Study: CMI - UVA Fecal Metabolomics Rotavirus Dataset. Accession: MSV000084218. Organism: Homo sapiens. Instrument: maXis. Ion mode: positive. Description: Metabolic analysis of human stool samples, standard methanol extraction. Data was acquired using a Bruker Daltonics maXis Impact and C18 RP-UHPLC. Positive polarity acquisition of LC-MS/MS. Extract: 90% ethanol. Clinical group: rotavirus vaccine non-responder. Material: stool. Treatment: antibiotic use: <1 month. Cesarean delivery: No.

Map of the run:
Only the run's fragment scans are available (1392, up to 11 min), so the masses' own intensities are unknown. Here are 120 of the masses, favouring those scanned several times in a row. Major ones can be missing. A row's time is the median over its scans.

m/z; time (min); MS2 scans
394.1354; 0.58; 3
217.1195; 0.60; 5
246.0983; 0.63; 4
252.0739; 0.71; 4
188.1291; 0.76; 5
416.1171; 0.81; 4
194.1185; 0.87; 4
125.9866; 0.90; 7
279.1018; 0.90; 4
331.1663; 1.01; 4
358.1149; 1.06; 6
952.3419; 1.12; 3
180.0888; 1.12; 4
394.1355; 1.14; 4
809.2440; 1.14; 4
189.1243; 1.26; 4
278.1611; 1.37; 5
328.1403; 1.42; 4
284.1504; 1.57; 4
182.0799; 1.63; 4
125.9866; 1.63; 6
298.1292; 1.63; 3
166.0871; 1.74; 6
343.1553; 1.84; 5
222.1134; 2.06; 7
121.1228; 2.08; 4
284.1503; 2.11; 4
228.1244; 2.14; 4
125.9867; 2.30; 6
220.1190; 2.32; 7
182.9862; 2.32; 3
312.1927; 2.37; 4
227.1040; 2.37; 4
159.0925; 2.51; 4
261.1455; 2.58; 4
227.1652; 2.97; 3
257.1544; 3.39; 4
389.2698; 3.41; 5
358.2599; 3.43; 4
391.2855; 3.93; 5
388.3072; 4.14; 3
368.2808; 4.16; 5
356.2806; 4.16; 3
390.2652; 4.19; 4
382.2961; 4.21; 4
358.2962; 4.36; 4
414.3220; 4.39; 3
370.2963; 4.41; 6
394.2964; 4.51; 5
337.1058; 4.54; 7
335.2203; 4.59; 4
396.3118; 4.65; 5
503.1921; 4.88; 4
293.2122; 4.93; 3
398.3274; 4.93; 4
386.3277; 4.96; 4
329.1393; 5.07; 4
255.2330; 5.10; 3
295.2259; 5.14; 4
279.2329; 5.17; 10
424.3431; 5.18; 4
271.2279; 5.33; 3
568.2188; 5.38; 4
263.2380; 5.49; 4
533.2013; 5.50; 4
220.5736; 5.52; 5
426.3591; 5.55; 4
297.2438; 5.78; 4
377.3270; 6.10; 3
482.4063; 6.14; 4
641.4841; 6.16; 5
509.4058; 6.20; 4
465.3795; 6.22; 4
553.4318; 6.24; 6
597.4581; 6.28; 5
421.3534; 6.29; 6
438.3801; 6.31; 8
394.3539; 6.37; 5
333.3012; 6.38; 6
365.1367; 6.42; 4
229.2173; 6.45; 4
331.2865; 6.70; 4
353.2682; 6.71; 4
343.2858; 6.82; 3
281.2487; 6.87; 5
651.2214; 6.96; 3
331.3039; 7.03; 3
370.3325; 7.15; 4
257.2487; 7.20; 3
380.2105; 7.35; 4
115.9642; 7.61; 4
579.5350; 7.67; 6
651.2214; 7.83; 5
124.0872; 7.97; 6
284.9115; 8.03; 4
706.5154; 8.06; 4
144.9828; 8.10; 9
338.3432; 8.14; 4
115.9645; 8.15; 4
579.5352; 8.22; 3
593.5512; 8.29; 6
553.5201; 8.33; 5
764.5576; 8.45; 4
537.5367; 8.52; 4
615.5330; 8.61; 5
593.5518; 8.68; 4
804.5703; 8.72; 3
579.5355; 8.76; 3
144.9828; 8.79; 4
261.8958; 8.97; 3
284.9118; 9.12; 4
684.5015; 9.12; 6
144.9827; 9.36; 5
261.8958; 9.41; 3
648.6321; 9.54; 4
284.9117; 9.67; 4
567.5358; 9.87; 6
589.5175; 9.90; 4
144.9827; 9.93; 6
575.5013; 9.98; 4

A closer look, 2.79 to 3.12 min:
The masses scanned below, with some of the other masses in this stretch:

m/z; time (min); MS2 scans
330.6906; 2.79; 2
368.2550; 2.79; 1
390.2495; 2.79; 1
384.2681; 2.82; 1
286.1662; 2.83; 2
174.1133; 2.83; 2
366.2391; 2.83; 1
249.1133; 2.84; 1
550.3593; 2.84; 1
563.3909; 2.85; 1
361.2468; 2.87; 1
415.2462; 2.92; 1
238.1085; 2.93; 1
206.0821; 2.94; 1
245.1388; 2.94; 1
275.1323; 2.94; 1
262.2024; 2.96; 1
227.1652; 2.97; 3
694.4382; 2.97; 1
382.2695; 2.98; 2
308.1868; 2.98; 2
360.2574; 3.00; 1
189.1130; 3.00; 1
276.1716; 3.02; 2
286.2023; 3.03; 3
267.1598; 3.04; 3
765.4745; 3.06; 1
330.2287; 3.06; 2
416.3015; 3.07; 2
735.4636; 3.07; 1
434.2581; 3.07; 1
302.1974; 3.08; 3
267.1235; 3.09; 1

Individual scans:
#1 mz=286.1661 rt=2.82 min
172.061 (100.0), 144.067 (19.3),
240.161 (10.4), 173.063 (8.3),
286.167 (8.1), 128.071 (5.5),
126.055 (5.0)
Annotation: Ion C14H24NO5+, likely [M+H]+ of C14H23NO5; structure open.
Peak formulas, by exact mass:
m/z 126.055 C6H8NO2+
m/z 128.071 C6H10NO2+
m/z 144.067 C6H10NO3+
m/z 172.061 C7H10NO4+
m/z 240.161 C13H22NO3+ loss of CH2O2
m/z 286.167 C14H24NO5+ (precursor)

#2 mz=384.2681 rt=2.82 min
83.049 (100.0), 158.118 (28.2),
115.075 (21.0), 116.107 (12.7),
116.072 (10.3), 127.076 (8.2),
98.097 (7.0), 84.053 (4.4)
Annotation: Low-mass fragments fit 158.118 C8H16NO2+, 116.107 C6H14NO+, 98.097 C6H12N+.

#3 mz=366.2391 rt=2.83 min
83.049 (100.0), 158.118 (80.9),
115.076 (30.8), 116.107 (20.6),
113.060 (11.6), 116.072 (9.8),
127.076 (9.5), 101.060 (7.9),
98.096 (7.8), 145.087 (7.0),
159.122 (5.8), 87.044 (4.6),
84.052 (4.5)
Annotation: Low-mass fragments fit 158.118 C8H16NO2+, 145.087 C7H13O3+, 127.076 C7H11O2+, 116.107 C6H14NO+, 98.096 C6H12N+. Ranked ion formulas (unconfirmed): C19H32N3O4+, score 0.13.

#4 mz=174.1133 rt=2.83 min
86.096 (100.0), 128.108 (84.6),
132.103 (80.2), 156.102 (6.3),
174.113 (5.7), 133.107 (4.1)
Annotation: Putatively N-acetyl-l-leucine (C8H15NO3, [M+H]+): CC(=O)NC(CC(C)C)C(=O)O Ambiguous: N-Acetyl-D-allo-isoleucine (CCC(C)C(NC(C)=O)C(=O)O) fits too.
Peak formulas, by exact mass:
m/z 86.096 C5H12N+ loss of C3H4O3
m/z 128.108 C7H14NO+ loss of CH2O2
m/z 132.103 C6H14NO2+ loss of C2H2O
m/z 156.102 C8H14NO2+ loss of H2O
m/z 174.113 C8H16NO3+ (precursor)

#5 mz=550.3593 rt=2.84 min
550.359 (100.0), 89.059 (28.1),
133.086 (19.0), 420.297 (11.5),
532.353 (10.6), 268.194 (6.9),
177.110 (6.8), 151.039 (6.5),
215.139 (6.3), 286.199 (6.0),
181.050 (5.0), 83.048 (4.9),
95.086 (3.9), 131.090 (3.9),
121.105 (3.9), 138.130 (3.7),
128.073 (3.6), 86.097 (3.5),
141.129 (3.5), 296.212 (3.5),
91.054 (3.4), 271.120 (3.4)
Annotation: Low-mass fragments fit 133.086 C6H13O3+, 95.086 C7H11+, 86.097 C5H12N+. Commonly read as 133.086 (polyethylene glycol unit), though other structures fit.

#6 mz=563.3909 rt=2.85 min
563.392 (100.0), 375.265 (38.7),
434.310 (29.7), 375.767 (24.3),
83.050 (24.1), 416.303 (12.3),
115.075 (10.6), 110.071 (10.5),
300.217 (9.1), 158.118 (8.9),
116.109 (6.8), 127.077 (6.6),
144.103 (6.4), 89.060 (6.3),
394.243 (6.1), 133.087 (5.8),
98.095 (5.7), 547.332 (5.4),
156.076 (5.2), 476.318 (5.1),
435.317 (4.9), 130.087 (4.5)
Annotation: Low-mass fragments fit 130.087 C6H12NO2+, 110.071 C5H8N3+, 89.060 C4H9O2+, 83.050 C5H7O+. Commonly read as 110.071 (histidine immonium), 89.060 (polyethylene glycol unit), though other structures fit.

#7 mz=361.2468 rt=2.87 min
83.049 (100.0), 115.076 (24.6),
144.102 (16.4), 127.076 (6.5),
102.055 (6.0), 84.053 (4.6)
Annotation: Low-mass fragments fit 144.102 C7H14NO2+, 127.076 C7H11O2+, 115.076 C6H11O2+, 102.055 C4H8NO2+.

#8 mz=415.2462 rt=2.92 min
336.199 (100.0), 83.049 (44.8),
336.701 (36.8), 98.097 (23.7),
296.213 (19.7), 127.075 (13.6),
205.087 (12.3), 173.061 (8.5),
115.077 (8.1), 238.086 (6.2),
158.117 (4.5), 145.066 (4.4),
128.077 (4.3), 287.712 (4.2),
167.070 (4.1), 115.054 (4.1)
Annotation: Low-mass fragments fit 98.097 C6H12N+, 83.049 C5H7O+.

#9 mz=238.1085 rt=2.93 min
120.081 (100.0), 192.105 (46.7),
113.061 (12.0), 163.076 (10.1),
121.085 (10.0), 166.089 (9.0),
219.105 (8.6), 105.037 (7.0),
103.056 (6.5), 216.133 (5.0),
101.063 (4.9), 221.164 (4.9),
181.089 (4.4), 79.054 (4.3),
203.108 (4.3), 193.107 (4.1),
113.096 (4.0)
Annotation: Ion C12H16NO4+, likely [M+H]+ of C12H15NO4; structure open.
Ranked candidates for C12H15NO4 [M+H]+:
N-lactoyl-phenylalanine, CC(O)C(=O)NC(Cc1ccccc1)C(=O)O, p=22%
2-[(2-methoxyacetyl)amino]-3-phenylpropanoic acid, COCC(=O)NC(Cc1ccccc1)C(=O)O, p=4%
not listed, p=74%
Peak formulas, by exact mass:
m/z 79.054 C6H7+
m/z 113.061 C6H9O2+
m/z 113.096 C7H13O+
m/z 120.081 C8H10N+
m/z 163.076 C10H11O2+ loss of C2H5NO2

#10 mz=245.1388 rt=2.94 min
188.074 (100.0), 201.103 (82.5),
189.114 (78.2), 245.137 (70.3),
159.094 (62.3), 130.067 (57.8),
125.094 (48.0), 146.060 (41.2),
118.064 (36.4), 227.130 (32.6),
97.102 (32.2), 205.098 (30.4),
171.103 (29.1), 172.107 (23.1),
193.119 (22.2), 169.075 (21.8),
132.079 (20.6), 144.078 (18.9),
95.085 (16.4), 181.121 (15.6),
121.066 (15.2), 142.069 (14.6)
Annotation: Low-mass fragments fit 97.102 C7H13+, 95.085 C7H11+.

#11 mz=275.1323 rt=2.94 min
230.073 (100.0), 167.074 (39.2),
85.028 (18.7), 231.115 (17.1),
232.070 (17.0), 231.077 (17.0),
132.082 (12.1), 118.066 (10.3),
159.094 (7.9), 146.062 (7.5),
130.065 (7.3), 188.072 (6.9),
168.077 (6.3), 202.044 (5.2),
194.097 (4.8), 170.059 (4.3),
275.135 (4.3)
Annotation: Best structure, with high confidence: chlorpheniramine, CN(C)CCC(c1ccc(Cl)cc1)c1ccccn1 (C16H19ClN2, [M+H]+).
Ranked candidates for C16H19ClN2 [M+H]+:
chlorpheniramine, CN(C)CCC(c1ccc(Cl)cc1)c1ccccn1, p=95%
not listed, p=5%
Peak formulas, by exact mass:
m/z 118.066 C8H8N+
m/z 130.065 C9H8N+
m/z 132.082 C9H10N+
m/z 159.094 C9H16Cl+
m/z 167.074 C12H9N+•
m/z 230.073 C14H13ClN+ loss of C2H7N
m/z 275.135 C16H20ClN2+ (precursor)

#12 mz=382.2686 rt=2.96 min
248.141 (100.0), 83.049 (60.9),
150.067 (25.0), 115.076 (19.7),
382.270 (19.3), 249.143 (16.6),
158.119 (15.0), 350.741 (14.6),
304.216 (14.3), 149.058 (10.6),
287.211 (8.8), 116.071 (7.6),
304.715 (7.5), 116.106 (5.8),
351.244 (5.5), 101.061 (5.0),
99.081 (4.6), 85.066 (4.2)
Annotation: Low-mass fragments fit 116.071 C5H10NO2+, 115.076 C6H11O2+.

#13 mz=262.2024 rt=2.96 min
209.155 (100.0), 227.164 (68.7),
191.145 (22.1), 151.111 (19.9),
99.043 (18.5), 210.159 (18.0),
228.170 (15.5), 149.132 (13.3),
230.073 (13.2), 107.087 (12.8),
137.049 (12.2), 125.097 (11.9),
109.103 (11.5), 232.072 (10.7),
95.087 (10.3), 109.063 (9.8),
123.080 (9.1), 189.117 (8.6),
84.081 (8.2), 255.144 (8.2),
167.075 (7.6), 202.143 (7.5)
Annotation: Ion formula C13H28NO4+; adduct and structure open.
Peak formulas, by exact mass:
m/z 107.087 C8H11+
m/z 123.080 C8H11O+
m/z 125.097 C8H13O+
m/z 209.155 C13H21O2+ loss of 2 H2O + NH3
m/z 227.164 C13H23O3+ loss of H2O + NH3

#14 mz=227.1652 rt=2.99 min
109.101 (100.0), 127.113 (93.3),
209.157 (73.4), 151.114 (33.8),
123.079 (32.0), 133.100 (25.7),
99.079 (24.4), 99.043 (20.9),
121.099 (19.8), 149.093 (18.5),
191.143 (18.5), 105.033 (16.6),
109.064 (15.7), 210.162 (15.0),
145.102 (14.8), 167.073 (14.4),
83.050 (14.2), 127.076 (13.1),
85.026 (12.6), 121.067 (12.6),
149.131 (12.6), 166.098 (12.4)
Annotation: Ion formula C13H23O3+; adduct and structure open.

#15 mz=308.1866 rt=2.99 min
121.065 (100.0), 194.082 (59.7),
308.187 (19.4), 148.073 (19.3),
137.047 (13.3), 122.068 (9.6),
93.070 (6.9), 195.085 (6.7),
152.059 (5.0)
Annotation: Ion C17H26NO4+, likely [M+H]+ of C17H25NO4; structure open.
Ranked candidates for C17H25NO4 [M+H]+:
CCCCCC(=O)CC(NCCc1ccc(O)cc1)C(=O)O (in silico), p=17%
not listed, p=83%
Peak formulas, by exact mass:
m/z 93.070 C7H9+
m/z 121.065 C8H9O+
m/z 137.047 C7H7NO2+•
m/z 194.082 C10H12NO3+
m/z 308.187 C17H26NO4+ (precursor)

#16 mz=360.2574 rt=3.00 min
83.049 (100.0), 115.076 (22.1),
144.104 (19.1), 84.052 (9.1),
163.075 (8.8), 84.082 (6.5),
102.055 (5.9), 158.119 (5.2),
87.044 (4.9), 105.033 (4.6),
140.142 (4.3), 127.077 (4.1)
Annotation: Low-mass fragments fit 115.076 C6H11O2+, 102.055 C4H8NO2+, 84.082 C5H10N+. Ranked ion formulas (unconfirmed): C19H38NO3S+, score 0.42.

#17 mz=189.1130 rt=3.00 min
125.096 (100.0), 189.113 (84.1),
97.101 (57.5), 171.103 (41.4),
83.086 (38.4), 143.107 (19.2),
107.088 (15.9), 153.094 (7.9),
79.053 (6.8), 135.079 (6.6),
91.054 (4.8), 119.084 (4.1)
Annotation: Ion formula C9H17O4+; adduct and structure open. This scan alone may not settle the call.
Peak formulas, by exact mass:
m/z 83.086 C6H11+
m/z 91.054 C7H7+
m/z 97.101 C7H13+ loss of C2H4O4
m/z 125.096 C8H13O+ loss of CH2O2 + H2O
m/z 143.107 C8H15O2+ loss of CH2O2
m/z 189.113 C9H17O4+ (precursor)

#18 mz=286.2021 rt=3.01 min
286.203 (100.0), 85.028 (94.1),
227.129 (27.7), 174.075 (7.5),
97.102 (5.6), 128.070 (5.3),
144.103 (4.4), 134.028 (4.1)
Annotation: Lipid: CAR 8:1 (C15H27NO4, [M+H]+). Double-bond position and branching are not determined.
Peak formulas, by exact mass:
m/z 85.028 C4H5O2+
m/z 97.102 C7H13+
m/z 144.103 C7H14NO2+
m/z 227.129 C12H19O4+ loss of C3H9N
m/z 286.203 C15H28NO4+ (precursor)

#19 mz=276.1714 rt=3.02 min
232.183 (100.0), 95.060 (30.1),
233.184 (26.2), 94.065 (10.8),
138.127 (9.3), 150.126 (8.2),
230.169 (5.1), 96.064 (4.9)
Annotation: Ion C15H22N3O2+, likely [M+H]+ of C15H21N3O2; structure open. This scan alone may not settle the call.
Peak formulas, by exact mass:
m/z 94.065 C6H8N+
m/z 95.060 C5H7N2+
m/z 138.127 C9H16N+
m/z 232.183 C14H22N3+ loss of CO2

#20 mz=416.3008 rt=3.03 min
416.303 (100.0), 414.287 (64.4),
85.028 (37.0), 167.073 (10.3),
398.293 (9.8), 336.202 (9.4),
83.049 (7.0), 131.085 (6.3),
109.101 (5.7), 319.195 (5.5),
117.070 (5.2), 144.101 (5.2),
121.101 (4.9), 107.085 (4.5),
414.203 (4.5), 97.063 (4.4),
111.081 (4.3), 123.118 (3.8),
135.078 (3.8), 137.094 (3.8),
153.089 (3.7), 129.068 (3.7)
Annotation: Best ion formula, uncertain: C22H42NO6+. This scan alone may not settle the call.

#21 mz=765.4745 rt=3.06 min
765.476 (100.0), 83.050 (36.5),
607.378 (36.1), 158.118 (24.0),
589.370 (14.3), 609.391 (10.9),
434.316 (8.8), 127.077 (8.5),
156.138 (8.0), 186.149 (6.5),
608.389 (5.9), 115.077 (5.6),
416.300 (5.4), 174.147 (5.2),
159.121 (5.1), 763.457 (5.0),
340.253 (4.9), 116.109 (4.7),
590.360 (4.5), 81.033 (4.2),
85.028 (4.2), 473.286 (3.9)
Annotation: Low-mass fragments fit 158.118 C8H16NO2+, 83.050 C5H7O+.

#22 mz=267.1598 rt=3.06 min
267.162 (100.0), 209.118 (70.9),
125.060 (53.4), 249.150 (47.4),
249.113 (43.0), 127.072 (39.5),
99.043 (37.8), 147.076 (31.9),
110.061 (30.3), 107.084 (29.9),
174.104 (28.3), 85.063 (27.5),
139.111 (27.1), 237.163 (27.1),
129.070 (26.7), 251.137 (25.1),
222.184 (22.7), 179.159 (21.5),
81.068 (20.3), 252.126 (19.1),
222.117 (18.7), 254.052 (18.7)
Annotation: Precursor loses H2O to 249.150.

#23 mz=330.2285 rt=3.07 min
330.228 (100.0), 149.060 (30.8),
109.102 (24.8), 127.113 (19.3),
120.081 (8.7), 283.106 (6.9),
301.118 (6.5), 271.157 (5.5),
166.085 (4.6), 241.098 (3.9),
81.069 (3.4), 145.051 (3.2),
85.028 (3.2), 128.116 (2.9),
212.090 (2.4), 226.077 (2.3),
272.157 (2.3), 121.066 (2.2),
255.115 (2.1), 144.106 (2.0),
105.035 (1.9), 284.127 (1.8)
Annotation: Ion C17H32NO5+, likely [M+H]+ of C17H31NO5; structure open. This scan alone may not settle the call.
Peak formulas, by exact mass:
m/z 81.069 C6H9+
m/z 85.028 C4H5O2+
m/z 105.035 C7H5O+
m/z 109.102 C8H13+
m/z 120.081 C8H10N+
m/z 127.113 C8H15O+
m/z 149.060 C9H9O2+
m/z 330.228 C17H32NO5+ (precursor)

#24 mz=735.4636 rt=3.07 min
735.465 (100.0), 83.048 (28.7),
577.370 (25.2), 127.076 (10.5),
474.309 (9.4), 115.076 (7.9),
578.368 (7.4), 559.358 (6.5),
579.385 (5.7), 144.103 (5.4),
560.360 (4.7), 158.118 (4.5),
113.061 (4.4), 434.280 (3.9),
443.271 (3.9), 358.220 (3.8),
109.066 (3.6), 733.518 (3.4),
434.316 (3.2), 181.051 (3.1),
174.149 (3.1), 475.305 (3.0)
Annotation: Low-mass fragments fit 174.149 C9H20NO2+, 158.118 C8H16NO2+, 127.076 C7H11O2+, 115.076 C6H11O2+, 113.061 C6H9O2+, 109.066 C7H9O+.

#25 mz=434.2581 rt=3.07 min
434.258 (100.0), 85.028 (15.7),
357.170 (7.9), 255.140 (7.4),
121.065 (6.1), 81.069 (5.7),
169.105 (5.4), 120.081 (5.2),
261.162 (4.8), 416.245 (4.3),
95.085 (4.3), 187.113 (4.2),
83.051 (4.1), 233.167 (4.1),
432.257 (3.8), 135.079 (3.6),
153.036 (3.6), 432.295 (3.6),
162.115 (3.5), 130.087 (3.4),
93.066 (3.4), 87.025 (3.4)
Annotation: Low-mass fragments fit 130.087 C6H12NO2+, 120.081 C8H10N+, 95.085 C7H11+, 85.028 C4H5O2+. Commonly read as 120.081 (phenylalanine immonium), though other structures fit.

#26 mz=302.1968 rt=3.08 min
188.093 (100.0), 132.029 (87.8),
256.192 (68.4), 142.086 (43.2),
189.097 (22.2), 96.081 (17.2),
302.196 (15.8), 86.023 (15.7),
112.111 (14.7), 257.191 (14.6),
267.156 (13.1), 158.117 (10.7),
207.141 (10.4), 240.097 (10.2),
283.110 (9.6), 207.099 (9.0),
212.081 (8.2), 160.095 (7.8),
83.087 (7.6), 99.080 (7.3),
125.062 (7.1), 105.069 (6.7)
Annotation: Ion C15H28NO5+, likely [M+H]+ of C15H27NO5; structure open.
Peak formulas, by exact mass:
m/z 86.023 C3H4NO2+
m/z 96.081 C6H10N+
m/z 99.080 C6H11O+
m/z 105.069 C8H9+
m/z 132.029 C4H6NO4+
m/z 142.086 C7H12NO2+
m/z 188.093 C8H14NO4+
m/z 256.192 C14H26NO3+ loss of CH2O2
m/z 302.196 C15H28NO5+ (precursor)

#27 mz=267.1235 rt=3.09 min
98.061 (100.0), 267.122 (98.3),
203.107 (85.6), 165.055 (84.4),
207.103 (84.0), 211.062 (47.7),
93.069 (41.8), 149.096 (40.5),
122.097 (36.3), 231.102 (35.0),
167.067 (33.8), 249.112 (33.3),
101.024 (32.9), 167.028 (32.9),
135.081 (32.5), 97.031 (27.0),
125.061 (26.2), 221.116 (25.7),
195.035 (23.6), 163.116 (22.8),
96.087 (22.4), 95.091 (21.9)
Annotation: Ion C14H19O5+, likely [M+H]+ of C14H18O5; structure open.

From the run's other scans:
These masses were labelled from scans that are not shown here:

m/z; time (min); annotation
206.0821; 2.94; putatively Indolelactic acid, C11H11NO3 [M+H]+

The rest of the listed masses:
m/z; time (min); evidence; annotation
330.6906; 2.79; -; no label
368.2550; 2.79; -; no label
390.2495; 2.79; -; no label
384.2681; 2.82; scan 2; no label
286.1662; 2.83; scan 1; probably C14H23NO5 [M+H]+
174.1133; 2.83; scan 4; putatively N-acetyl-l-leucine or an isomer, C8H15NO3 [M+H]+
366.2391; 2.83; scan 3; no label
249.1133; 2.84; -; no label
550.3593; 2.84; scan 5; no label
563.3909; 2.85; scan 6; no label
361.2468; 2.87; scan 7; no label
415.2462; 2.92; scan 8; no label
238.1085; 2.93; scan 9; probably C12H15NO4 [M+H]+
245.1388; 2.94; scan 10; no label
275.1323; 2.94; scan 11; chlorpheniramine, C16H19ClN2 [M+H]+
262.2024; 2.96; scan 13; C13H28NO4+
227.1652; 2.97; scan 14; probably C13H23O3+
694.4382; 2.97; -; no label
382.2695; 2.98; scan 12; no label
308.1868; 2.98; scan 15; probably C17H25NO4 [M+H]+
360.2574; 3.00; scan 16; no label
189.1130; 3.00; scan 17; probably C9H17O4+
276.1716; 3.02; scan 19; probably C15H21N3O2 [M+H]+
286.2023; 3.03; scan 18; CAR 8:1, C15H27NO4 [M+H]+
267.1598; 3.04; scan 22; no label
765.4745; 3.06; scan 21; no label
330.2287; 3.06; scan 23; probably C17H31NO5 [M+H]+
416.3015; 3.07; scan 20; tentatively C22H42NO6+
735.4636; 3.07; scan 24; no label
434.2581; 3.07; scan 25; no label
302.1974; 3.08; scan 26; probably C15H27NO5 [M+H]+
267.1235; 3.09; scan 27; probably C14H18O5 [M+H]+